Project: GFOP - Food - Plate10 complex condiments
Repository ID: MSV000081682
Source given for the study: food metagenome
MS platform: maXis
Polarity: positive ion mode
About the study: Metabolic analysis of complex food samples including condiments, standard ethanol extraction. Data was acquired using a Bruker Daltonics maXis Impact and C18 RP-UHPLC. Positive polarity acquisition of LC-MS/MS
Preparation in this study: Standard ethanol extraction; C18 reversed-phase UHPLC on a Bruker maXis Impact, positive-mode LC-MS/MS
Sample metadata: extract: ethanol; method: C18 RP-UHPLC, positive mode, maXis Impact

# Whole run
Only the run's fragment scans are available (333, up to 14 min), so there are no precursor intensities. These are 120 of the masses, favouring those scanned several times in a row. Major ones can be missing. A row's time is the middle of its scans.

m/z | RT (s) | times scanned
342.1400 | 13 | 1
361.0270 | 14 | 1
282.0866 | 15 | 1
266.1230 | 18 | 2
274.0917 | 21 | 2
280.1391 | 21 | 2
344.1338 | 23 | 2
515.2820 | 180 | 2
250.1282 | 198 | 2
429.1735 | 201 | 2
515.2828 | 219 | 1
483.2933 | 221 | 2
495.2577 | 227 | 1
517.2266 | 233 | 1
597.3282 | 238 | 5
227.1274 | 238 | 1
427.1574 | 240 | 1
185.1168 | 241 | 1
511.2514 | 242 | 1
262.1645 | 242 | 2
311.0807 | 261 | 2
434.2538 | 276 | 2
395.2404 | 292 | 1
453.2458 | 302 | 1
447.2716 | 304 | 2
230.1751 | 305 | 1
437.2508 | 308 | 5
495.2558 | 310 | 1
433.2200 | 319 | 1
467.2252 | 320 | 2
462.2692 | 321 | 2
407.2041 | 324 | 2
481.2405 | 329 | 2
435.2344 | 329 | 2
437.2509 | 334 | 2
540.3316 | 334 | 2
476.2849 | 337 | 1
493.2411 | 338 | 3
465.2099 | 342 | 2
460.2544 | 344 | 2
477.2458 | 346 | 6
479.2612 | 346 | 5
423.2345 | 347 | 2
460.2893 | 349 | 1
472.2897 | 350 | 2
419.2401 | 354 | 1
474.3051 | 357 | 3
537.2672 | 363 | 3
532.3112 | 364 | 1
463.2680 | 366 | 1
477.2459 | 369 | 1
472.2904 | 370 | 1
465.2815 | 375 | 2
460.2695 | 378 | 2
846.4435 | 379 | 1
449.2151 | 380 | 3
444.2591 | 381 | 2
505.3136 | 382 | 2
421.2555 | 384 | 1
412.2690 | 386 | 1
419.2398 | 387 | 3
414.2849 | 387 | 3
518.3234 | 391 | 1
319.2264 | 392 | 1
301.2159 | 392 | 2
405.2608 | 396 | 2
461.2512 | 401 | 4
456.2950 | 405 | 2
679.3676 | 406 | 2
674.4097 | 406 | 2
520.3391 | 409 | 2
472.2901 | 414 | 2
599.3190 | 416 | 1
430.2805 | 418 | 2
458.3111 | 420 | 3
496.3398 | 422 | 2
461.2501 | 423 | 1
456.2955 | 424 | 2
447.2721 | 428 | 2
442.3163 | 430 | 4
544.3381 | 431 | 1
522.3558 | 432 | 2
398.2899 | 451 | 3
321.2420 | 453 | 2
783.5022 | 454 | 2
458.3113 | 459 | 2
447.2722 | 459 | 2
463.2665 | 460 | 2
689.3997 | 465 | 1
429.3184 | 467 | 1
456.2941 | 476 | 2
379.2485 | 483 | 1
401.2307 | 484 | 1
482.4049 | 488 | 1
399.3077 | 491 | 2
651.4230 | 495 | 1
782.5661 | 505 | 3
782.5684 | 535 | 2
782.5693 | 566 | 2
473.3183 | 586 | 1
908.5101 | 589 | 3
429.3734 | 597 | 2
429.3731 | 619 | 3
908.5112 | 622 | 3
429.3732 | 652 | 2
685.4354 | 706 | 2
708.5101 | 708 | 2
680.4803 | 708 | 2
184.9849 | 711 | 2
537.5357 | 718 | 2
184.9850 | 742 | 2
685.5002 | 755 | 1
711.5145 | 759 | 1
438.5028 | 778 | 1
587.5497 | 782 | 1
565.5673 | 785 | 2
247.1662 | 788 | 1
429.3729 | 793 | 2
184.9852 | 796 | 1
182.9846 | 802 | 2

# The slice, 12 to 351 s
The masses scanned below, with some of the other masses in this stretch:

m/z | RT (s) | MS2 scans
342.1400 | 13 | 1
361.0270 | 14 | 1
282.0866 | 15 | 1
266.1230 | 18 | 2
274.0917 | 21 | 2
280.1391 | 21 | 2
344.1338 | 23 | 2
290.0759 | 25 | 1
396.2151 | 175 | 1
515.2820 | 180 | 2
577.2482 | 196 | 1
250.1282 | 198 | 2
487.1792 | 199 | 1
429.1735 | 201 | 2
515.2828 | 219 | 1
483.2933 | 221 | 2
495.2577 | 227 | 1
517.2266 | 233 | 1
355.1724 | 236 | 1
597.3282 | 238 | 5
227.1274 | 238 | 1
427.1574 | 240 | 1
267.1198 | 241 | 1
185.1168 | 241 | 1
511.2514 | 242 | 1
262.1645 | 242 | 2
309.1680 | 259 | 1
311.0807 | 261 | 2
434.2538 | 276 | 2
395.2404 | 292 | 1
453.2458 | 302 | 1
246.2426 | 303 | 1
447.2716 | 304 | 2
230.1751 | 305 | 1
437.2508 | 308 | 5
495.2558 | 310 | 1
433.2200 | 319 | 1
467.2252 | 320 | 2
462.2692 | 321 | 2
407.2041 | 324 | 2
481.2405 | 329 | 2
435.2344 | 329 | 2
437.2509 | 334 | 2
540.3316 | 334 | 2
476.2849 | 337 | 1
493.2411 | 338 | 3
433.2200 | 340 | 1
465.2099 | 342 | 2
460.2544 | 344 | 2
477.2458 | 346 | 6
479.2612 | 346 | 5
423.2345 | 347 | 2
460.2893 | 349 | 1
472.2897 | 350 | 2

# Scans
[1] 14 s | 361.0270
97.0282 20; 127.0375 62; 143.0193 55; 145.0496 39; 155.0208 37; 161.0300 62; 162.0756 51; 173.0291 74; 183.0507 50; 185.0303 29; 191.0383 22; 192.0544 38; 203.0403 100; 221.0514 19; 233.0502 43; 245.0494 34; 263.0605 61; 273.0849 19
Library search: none. No formula scored well. Fragments with one fitting formula: 97.0282 C5H5O2+.

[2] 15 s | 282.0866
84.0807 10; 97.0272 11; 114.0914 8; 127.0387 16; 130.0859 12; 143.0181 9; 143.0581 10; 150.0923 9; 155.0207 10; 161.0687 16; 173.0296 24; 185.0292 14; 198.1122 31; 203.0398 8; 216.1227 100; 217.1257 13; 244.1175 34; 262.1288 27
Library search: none. No formula scored well. Fragments with one fitting formula: 130.0859 C6H12NO2+, 127.0387 C6H7O3+, 114.0914 C6H12NO+, 84.0807 C5H10N+.

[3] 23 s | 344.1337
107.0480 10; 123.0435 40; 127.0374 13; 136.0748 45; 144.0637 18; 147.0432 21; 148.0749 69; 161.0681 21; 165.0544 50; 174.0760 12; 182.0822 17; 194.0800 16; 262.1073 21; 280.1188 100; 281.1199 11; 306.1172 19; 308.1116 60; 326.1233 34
Ion formula C15H22NO8+; adduct and structure open. Confidence 1.00. Likely class: Carboxylic acids and derivatives.
Peak formulas, by exact mass: m/z 326.1233 C15H20NO7+ (loss of H2O) | m/z 308.1116 C15H18NO6+ (loss of 2 H2O) | m/z 306.1172 C12H20NO8+ (loss of C3H2) | m/z 262.1073 C14H16NO4+ | m/z 194.0800 C10H12NO3+ | m/z 174.0760 C7H12NO4+ | m/z 165.0544 C9H9O3+ | m/z 148.0749 C9H10NO+ | m/z 147.0432 C9H7O2+ | m/z 136.0748 C8H10NO+ | m/z 123.0435 C7H7O2+ | m/z 107.0480 C7H7O+

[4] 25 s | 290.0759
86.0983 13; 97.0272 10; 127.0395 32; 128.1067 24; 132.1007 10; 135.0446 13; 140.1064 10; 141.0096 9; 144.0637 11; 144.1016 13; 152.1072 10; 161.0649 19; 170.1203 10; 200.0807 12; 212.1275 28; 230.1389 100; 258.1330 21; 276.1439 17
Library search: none. No formula scored well.

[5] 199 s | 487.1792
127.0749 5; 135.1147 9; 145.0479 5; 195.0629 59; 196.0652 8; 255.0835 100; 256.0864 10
C20H32NaO12+; most likely C10H16O6 as [2M+Na]+. No structure assigned. Another ion of the same compound would help confirm this. Confidence 0.86.
Peak formulas, by exact mass: m/z 255.0835 C10H16NaO6+ | m/z 195.0629 C8H12NaO4+ | m/z 127.0749 C7H11O2+

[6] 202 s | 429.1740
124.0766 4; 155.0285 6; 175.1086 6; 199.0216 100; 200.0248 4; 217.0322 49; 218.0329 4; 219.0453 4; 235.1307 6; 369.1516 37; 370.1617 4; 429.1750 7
C18H30NaO10+; most likely C18H30O10 as [M+Na]+. No structure assigned. Confidence 0.75.
Peak formulas, by exact mass: m/z 429.1750 C18H30NaO10+ (precursor) | m/z 369.1516 C16H26NaO8+ (loss of C2H4O2) | m/z 235.1307 C12H20NaO3+ | m/z 217.0322 C6H10NaO7+ | m/z 199.0216 C6H8NaO6+ | m/z 175.1086 C10H16NaO+

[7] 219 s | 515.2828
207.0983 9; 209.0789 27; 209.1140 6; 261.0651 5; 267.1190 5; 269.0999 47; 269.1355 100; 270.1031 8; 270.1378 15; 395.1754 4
Best ion formula, uncertain: C24H44NaO10+. Confidence 0.71.
Peak formulas, by exact mass: m/z 269.1355 C12H22NaO5+ | m/z 269.0999 C11H18NaO6+ | m/z 267.1190 C12H20NaO5+ | m/z 209.1140 C10H18NaO3+ | m/z 209.0789 C9H14NaO4+ | m/z 207.0983 C10H16NaO3+

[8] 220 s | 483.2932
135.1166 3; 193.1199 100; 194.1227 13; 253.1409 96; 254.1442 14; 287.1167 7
Best ion formula, uncertain: C24H44NaO8+. Confidence 0.75.
Peak formulas, by exact mass: m/z 253.1409 C12H22NaO4+ | m/z 193.1199 C10H18NaO2+

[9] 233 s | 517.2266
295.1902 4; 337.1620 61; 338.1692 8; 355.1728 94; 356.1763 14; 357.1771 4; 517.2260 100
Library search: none. No formula scored well. Neutral losses: C6H10O5 to 355.1728, C6H12O6 to 337.1620.

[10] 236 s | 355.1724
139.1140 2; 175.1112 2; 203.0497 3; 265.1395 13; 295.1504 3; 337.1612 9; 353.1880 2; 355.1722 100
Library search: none. Ranked ion formulas (unconfirmed): C16H28NaO7+ 0.86. If right, neutral C16H28O7, [M+Na]+. Assuming C16H28NaO7+: fragments: 337.1612 C16H26NaO6+, 295.1504 C14H24NaO5+, 265.1395 C13H22NaO4+, 175.1112 C12H15O+. Neutral losses: H2O to 337.1612, C2H4O2 to 295.1504.

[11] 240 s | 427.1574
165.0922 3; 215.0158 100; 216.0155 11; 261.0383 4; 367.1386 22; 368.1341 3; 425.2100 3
Best ion formula, uncertain: C18H28NaO10+. Confidence 0.51.
Peak formulas, by exact mass: m/z 367.1386 C18H23O8+ | m/z 215.0158 C6H8NaO7+

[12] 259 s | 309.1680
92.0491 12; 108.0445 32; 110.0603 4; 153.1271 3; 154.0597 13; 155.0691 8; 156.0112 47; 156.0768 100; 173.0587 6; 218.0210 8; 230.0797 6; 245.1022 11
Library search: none. No formula scored well. Fragments with one fitting formula: 108.0445 C6H6NO+, 92.0491 C6H6N+.

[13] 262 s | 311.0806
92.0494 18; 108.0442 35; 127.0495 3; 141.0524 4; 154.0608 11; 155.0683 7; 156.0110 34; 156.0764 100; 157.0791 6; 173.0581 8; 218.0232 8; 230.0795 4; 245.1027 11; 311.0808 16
[M+H]+ of C12H14N4O4S, probably Sulfadimethoxine, COc1cc(NS(=O)(=O)c2ccc(N)cc2)nc(OC)n1. Confidence 0.79. Likely class: Benzene and substituted derivatives.
Ranked candidates for C12H14N4O4S [M+H]+: Sulfadimethoxine, COc1cc(NS(=O)(=O)c2ccc(N)cc2)nc(OC)n1, p=0.79 | sulphamoprine, COc1cc(OC)nc(NS(=O)(=O)c2ccc(N)cc2)n1, p=0.09 | Sulfadoxine, COc1ncnc(NS(=O)(=O)c2ccc(N)cc2)c1OC, p=0.05 | something else, p=0.07
Peak formulas, by exact mass: m/z 311.0808 C12H15N4O4S+ (precursor) | m/z 245.1027 C12H13N4O2+ (loss of H2O2S) | m/z 218.0232 C6H8N3O4S+ (loss of C6H7N) | m/z 156.0764 C6H10N3O2+ | m/z 156.0110 C6H6NO2S+ | m/z 154.0608 C6H8N3O2+ | m/z 108.0442 C6H6NO+ | m/z 92.0494 C6H6N+

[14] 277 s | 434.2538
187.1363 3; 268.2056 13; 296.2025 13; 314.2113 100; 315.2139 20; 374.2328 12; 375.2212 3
Best ion formula, uncertain: C24H36NO6+. Confidence 0.65.
Peak formulas, by exact mass: m/z 374.2328 C22H32NO4+ (loss of C2H4O2) | m/z 314.2113 C20H28NO2+ | m/z 268.2056 C19H26N+

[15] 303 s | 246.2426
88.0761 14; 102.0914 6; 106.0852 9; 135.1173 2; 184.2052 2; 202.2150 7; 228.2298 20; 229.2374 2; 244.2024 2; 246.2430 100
Ion formula C14H32NO2+; adduct and structure open. Confidence 1.00. Likely class: Fatty Acyls.
Peak formulas, by exact mass: m/z 246.2430 C14H32NO2+ (precursor) | m/z 184.2052 C12H26N+ (loss of C2H6O2)

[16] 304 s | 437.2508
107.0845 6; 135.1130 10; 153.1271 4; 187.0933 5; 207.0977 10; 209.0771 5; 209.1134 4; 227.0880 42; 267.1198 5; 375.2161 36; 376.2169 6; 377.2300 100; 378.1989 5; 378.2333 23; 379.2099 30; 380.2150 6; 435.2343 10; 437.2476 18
C22H38NaO7+; most likely C22H38O7 as [M+Na]+. No structure assigned. Confidence 0.77.
Peak formulas, by exact mass: m/z 437.2476 C22H38NaO7+ (precursor) | m/z 377.2300 C20H34NaO5+ (loss of C2H4O2) | m/z 267.1198 C12H20NaO5+ | m/z 227.0880 C9H16NaO5+ | m/z 209.1134 C10H18NaO3+ | m/z 209.0771 C9H14NaO4+ | m/z 207.0977 C10H16NaO3+ | m/z 187.0933 C7H16NaO4+ | m/z 153.1271 C10H17O+ | m/z 107.0845 C8H11+

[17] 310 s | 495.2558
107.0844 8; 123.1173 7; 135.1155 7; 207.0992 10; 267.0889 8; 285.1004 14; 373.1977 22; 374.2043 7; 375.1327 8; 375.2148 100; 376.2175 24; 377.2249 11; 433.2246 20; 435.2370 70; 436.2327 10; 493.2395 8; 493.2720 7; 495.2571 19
Best ion formula, uncertain: C24H40NaO9+. Confidence 0.86.
Peak formulas, by exact mass: m/z 495.2571 C24H40NaO9+ (precursor) | m/z 435.2370 C24H35O7+ | m/z 373.1977 C20H30NaO5+ | m/z 207.0992 C10H16NaO3+ | m/z 123.1173 C9H15+ | m/z 107.0844 C8H11+

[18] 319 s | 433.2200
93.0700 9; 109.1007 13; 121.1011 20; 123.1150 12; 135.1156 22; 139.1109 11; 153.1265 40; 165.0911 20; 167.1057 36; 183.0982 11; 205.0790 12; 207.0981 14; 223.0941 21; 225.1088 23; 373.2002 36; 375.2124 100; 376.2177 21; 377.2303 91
Best ion formula, uncertain: C22H34NaO7+. Confidence 0.67.
Ranked candidates for C22H34O7 [M+Na]+: Isoforskolin, C=CC1(C)CC(=O)C2(O)C(C)(O1)C(O)C(OC(C)=O)C1C(C)(C)CCC(O)C12C, p=0.14 | something else, p=0.86
Peak formulas, by exact mass: m/z 375.2124 C20H32NaO5+ (loss of C2H2O2) | m/z 373.2002 C22H29O5+ | m/z 225.1088 C10H18NaO4+ | m/z 223.0941 C10H16NaO4+ | m/z 207.0981 C10H16NaO3+ | m/z 183.0982 C8H16NaO3+ | m/z 167.1057 C10H15O2+ | m/z 165.0911 C10H13O2+ | m/z 153.1265 C10H17O+ | m/z 139.1109 C9H15O+ | m/z 121.1011 C9H13+ | m/z 109.1007 C8H13+ | m/z 93.0700 C7H9+

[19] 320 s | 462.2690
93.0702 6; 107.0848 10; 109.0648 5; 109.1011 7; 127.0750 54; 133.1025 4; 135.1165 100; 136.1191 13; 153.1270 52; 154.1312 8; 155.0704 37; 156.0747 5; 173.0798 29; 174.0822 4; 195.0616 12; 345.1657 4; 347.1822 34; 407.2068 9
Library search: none. No formula scored well. Fragments with one fitting formula: 155.0704 C8H11O3+, 153.1270 C10H17O+, 127.0750 C7H11O2+, 109.1011 C8H13+, 109.0648 C7H9O+, 107.0848 C8H11+, 93.0702 C7H9+.

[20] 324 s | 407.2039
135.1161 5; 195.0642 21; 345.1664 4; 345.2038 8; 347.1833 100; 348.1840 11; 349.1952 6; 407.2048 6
C20H32NaO7+; most likely C20H32O7 as [M+Na]+. No structure assigned. Confidence 0.86.
Ranked candidates for C20H32O7 [M+Na]+: CCC1CC(C)C(=O)C=CC=CC(O)C(C)OC(=O)CC(O)C(OC)C1O, p=0.21 | CCC1C(O)C(C)C(=O)C=CC=CCC(C)OC(=O)CC(O)C(OC)C1O, p=0.13 | something else, p=0.66
Peak formulas, by exact mass: m/z 407.2048 C20H32NaO7+ (precursor) | m/z 345.2038 C19H30NaO4+ (loss of CH2O3) | m/z 195.0642 C10H11O4+

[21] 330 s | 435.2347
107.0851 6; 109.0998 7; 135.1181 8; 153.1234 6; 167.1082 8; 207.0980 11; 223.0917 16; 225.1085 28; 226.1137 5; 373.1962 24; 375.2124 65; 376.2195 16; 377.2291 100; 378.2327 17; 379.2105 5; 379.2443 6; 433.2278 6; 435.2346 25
C22H36NaO7+; most likely C22H36O7 as [M+Na]+. No structure assigned. Confidence 0.77.
Peak formulas, by exact mass: m/z 379.2443 C20H36NaO5+ (loss of C2O2) | m/z 379.2105 C21H31O6+ | m/z 377.2291 C20H34NaO5+ (loss of C2H2O2) | m/z 375.2124 C20H32NaO5+ (loss of C2H4O2) | m/z 373.1962 C20H30NaO5+ (loss of C2H6O2) | m/z 225.1085 C10H18NaO4+ | m/z 207.0980 C10H16NaO3+ | m/z 107.0851 C8H11+

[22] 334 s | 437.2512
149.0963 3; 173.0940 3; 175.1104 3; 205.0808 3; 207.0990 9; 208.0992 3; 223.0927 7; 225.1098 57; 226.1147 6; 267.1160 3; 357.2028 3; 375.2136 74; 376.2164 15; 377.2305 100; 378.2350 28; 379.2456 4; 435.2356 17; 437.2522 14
C22H38NaO7+; most likely C22H38O7 as [M+Na]+. No structure assigned. Confidence 0.77.
Peak formulas, by exact mass: m/z 437.2522 C22H38NaO7+ (precursor) | m/z 375.2136 C20H32NaO5+ (loss of C2H6O2) | m/z 225.1098 C10H18NaO4+ | m/z 223.0927 C10H16NaO4+ | m/z 207.0990 C10H16NaO3+

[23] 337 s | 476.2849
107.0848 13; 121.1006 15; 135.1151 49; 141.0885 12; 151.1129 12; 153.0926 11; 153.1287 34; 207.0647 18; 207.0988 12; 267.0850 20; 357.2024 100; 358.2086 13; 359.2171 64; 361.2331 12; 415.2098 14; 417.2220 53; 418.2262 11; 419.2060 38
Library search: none. No formula scored well. Fragments with one fitting formula: 121.1006 C9H13+, 107.0848 C8H11+.

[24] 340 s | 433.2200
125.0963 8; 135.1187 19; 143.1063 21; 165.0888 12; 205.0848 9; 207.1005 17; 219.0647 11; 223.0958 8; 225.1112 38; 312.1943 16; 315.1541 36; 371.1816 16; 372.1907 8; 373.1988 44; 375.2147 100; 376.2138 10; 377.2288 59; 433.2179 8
Best ion formula, uncertain: C22H34NaO7+. Confidence 0.51.
Peak formulas, by exact mass: m/z 433.2179 C22H34NaO7+ (precursor) | m/z 377.2288 C20H34NaO5+ (loss of C2O2) | m/z 373.1988 C20H30NaO5+ (loss of C2H4O2) | m/z 371.1816 C20H28NaO5+ (loss of C2H6O2) | m/z 225.1112 C12H17O4+ | m/z 223.0958 C12H15O4+ | m/z 219.0647 C12H11O4+ | m/z 207.1005 C12H15O3+ | m/z 205.0848 C12H13O3+ | m/z 165.0888 C8H14NaO2+ | m/z 143.1063 C8H15O2+ | m/z 125.0963 C8H13O+

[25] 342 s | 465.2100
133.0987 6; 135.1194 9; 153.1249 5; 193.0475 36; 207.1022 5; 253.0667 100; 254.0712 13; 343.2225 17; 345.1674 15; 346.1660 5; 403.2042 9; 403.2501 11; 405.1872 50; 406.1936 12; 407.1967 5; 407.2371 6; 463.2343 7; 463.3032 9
C22H34NaO9+; most likely C22H34O9 as [M+Na]+. No structure assigned. Confidence 0.88.
Peak formulas, by exact mass: m/z 406.1936 C20H31NaO7+• | m/z 405.1872 C20H30NaO7+ (loss of C2H4O2) | m/z 343.2225 C20H32NaO3+ | m/z 253.0667 C10H14NaO6+ | m/z 193.0475 C8H10NaO4+ | m/z 153.1249 C8H18NaO+

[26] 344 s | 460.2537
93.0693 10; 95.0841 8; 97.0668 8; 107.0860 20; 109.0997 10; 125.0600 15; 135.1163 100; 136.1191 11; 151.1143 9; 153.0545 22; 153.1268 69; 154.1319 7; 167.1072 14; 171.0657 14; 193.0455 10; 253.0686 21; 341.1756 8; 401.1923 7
Appears at about the same time as scan 25, and together they fit one molecule, C22H34O9, as [M+Na]+ there and [M+NH4]+ here. That would make the ion C22H38NO9+.
Peak formulas, by exact mass: m/z 171.0657 C8H11O4+ | m/z 167.1072 C10H15O2+ | m/z 153.1268 C10H17O+ | m/z 153.0545 C8H9O3+ | m/z 125.0600 C7H9O2+ | m/z 107.0860 C8H11+ | m/z 93.0693 C7H9+

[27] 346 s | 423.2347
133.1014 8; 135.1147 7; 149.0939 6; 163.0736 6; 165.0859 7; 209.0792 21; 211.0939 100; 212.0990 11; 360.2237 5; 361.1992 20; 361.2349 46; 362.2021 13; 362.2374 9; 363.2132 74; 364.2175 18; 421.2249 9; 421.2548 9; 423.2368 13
C21H36NaO7+; most likely C21H36O7 as [M+Na]+. No structure assigned. Confidence 0.86.
Peak formulas, by exact mass: m/z 423.2368 C21H36NaO7+ (precursor) | m/z 363.2132 C19H32NaO5+ (loss of C2H4O2) | m/z 361.2349 C20H34NaO4+ (loss of CH2O3) | m/z 211.0939 C9H16NaO4+ | m/z 149.0939 C8H14NaO+ | m/z 133.1014 C10H13+

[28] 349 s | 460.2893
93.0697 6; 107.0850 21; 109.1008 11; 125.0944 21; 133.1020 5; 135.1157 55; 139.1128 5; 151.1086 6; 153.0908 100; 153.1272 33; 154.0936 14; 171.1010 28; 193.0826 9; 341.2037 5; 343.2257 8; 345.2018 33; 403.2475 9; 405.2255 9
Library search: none. No formula scored well. Fragments with one fitting formula: 171.1010 C9H15O3+, 153.1272 C10H17O+, 109.1008 C8H13+, 107.0850 C8H11+, 93.0697 C7H9+.

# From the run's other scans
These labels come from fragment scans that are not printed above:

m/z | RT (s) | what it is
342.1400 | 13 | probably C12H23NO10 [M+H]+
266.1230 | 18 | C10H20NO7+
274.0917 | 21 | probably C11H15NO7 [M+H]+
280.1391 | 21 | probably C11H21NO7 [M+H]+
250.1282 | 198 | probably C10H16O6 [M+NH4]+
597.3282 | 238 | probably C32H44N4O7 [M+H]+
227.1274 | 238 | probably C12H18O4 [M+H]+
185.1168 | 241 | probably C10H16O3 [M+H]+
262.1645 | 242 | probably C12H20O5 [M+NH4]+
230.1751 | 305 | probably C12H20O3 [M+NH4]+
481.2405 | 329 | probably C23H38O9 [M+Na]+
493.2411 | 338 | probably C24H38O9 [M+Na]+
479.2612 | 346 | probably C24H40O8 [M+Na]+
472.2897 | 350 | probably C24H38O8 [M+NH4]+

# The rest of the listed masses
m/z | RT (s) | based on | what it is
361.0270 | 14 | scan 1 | not assigned
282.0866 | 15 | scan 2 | not assigned
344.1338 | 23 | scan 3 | C15H22NO8+
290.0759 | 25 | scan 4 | not assigned
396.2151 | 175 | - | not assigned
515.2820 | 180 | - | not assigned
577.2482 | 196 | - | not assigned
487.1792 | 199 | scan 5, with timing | probably [2M+Na]+ of the molecule that gives 250.1282 (C10H16O6)
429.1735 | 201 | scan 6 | probably C18H30O10 [M+Na]+
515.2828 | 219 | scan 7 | tentatively C24H44NaO10+
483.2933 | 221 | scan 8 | tentatively C24H44NaO8+
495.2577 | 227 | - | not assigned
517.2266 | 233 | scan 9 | not assigned
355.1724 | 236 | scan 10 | not assigned
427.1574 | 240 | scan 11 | tentatively C18H28NaO10+
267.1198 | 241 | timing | probably [M+Na]+ of the molecule that gives 262.1645 (C12H20O5)
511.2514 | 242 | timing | probably [2M+Na]+ of the molecule that gives 262.1645 (C12H20O5)
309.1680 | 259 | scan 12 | not assigned
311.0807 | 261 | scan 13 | likely Sulfadimethoxine, C12H14N4O4S [M+H]+, often an added standard
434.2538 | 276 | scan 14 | tentatively C24H36NO6+
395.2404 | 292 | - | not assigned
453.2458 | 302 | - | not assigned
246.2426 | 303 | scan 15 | C14H32NO2+
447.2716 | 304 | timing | probably [2M+Na]+ of the molecule that gives 230.1751 (C12H20O3)
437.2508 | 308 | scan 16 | probably C22H38O7 [M+Na]+
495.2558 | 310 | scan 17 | tentatively C24H40NaO9+
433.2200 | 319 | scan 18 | tentatively C22H34NaO7+
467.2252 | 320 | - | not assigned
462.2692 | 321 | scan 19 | not assigned
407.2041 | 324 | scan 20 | probably C20H32O7 [M+Na]+
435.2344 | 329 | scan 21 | probably C22H36O7 [M+Na]+
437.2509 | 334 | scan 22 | probably C22H38O7 [M+Na]+
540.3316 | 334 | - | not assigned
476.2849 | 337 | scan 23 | not assigned
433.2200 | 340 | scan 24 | tentatively C22H34NaO7+
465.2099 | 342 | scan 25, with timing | probably [M+Na]+ of the molecule that gives 460.2544 (C22H34O9)
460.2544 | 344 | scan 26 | probably C22H34O9 [M+NH4]+
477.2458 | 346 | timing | probably [M+Na]+ of the molecule that gives 472.2897 (C24H38O8)
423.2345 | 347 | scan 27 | probably C21H36O7 [M+Na]+
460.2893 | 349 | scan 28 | not assigned

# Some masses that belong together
- At 198 s, 2 masses probably come from one molecule, C10H16O6: 250.1282 [M+NH4]+ and 487.1792 [2M+Na]+.
- At 242 s, 3 masses probably come from one molecule, C12H20O5: 262.1645 [M+NH4]+, 267.1198 [M+Na]+ and 511.2514 [2M+Na]+.
- At 305 s, 2 masses probably come from one molecule, C12H20O3: 230.1751 [M+NH4]+ and 447.2716 [2M+Na]+.
- At 344 s, 2 masses probably come from one molecule, C22H34O9: 460.2544 [M+NH4]+ and 465.2099 [M+Na]+.
- At 350 s, 2 masses probably come from one molecule, C24H38O8: 472.2897 [M+NH4]+ and 477.2458 [M+Na]+.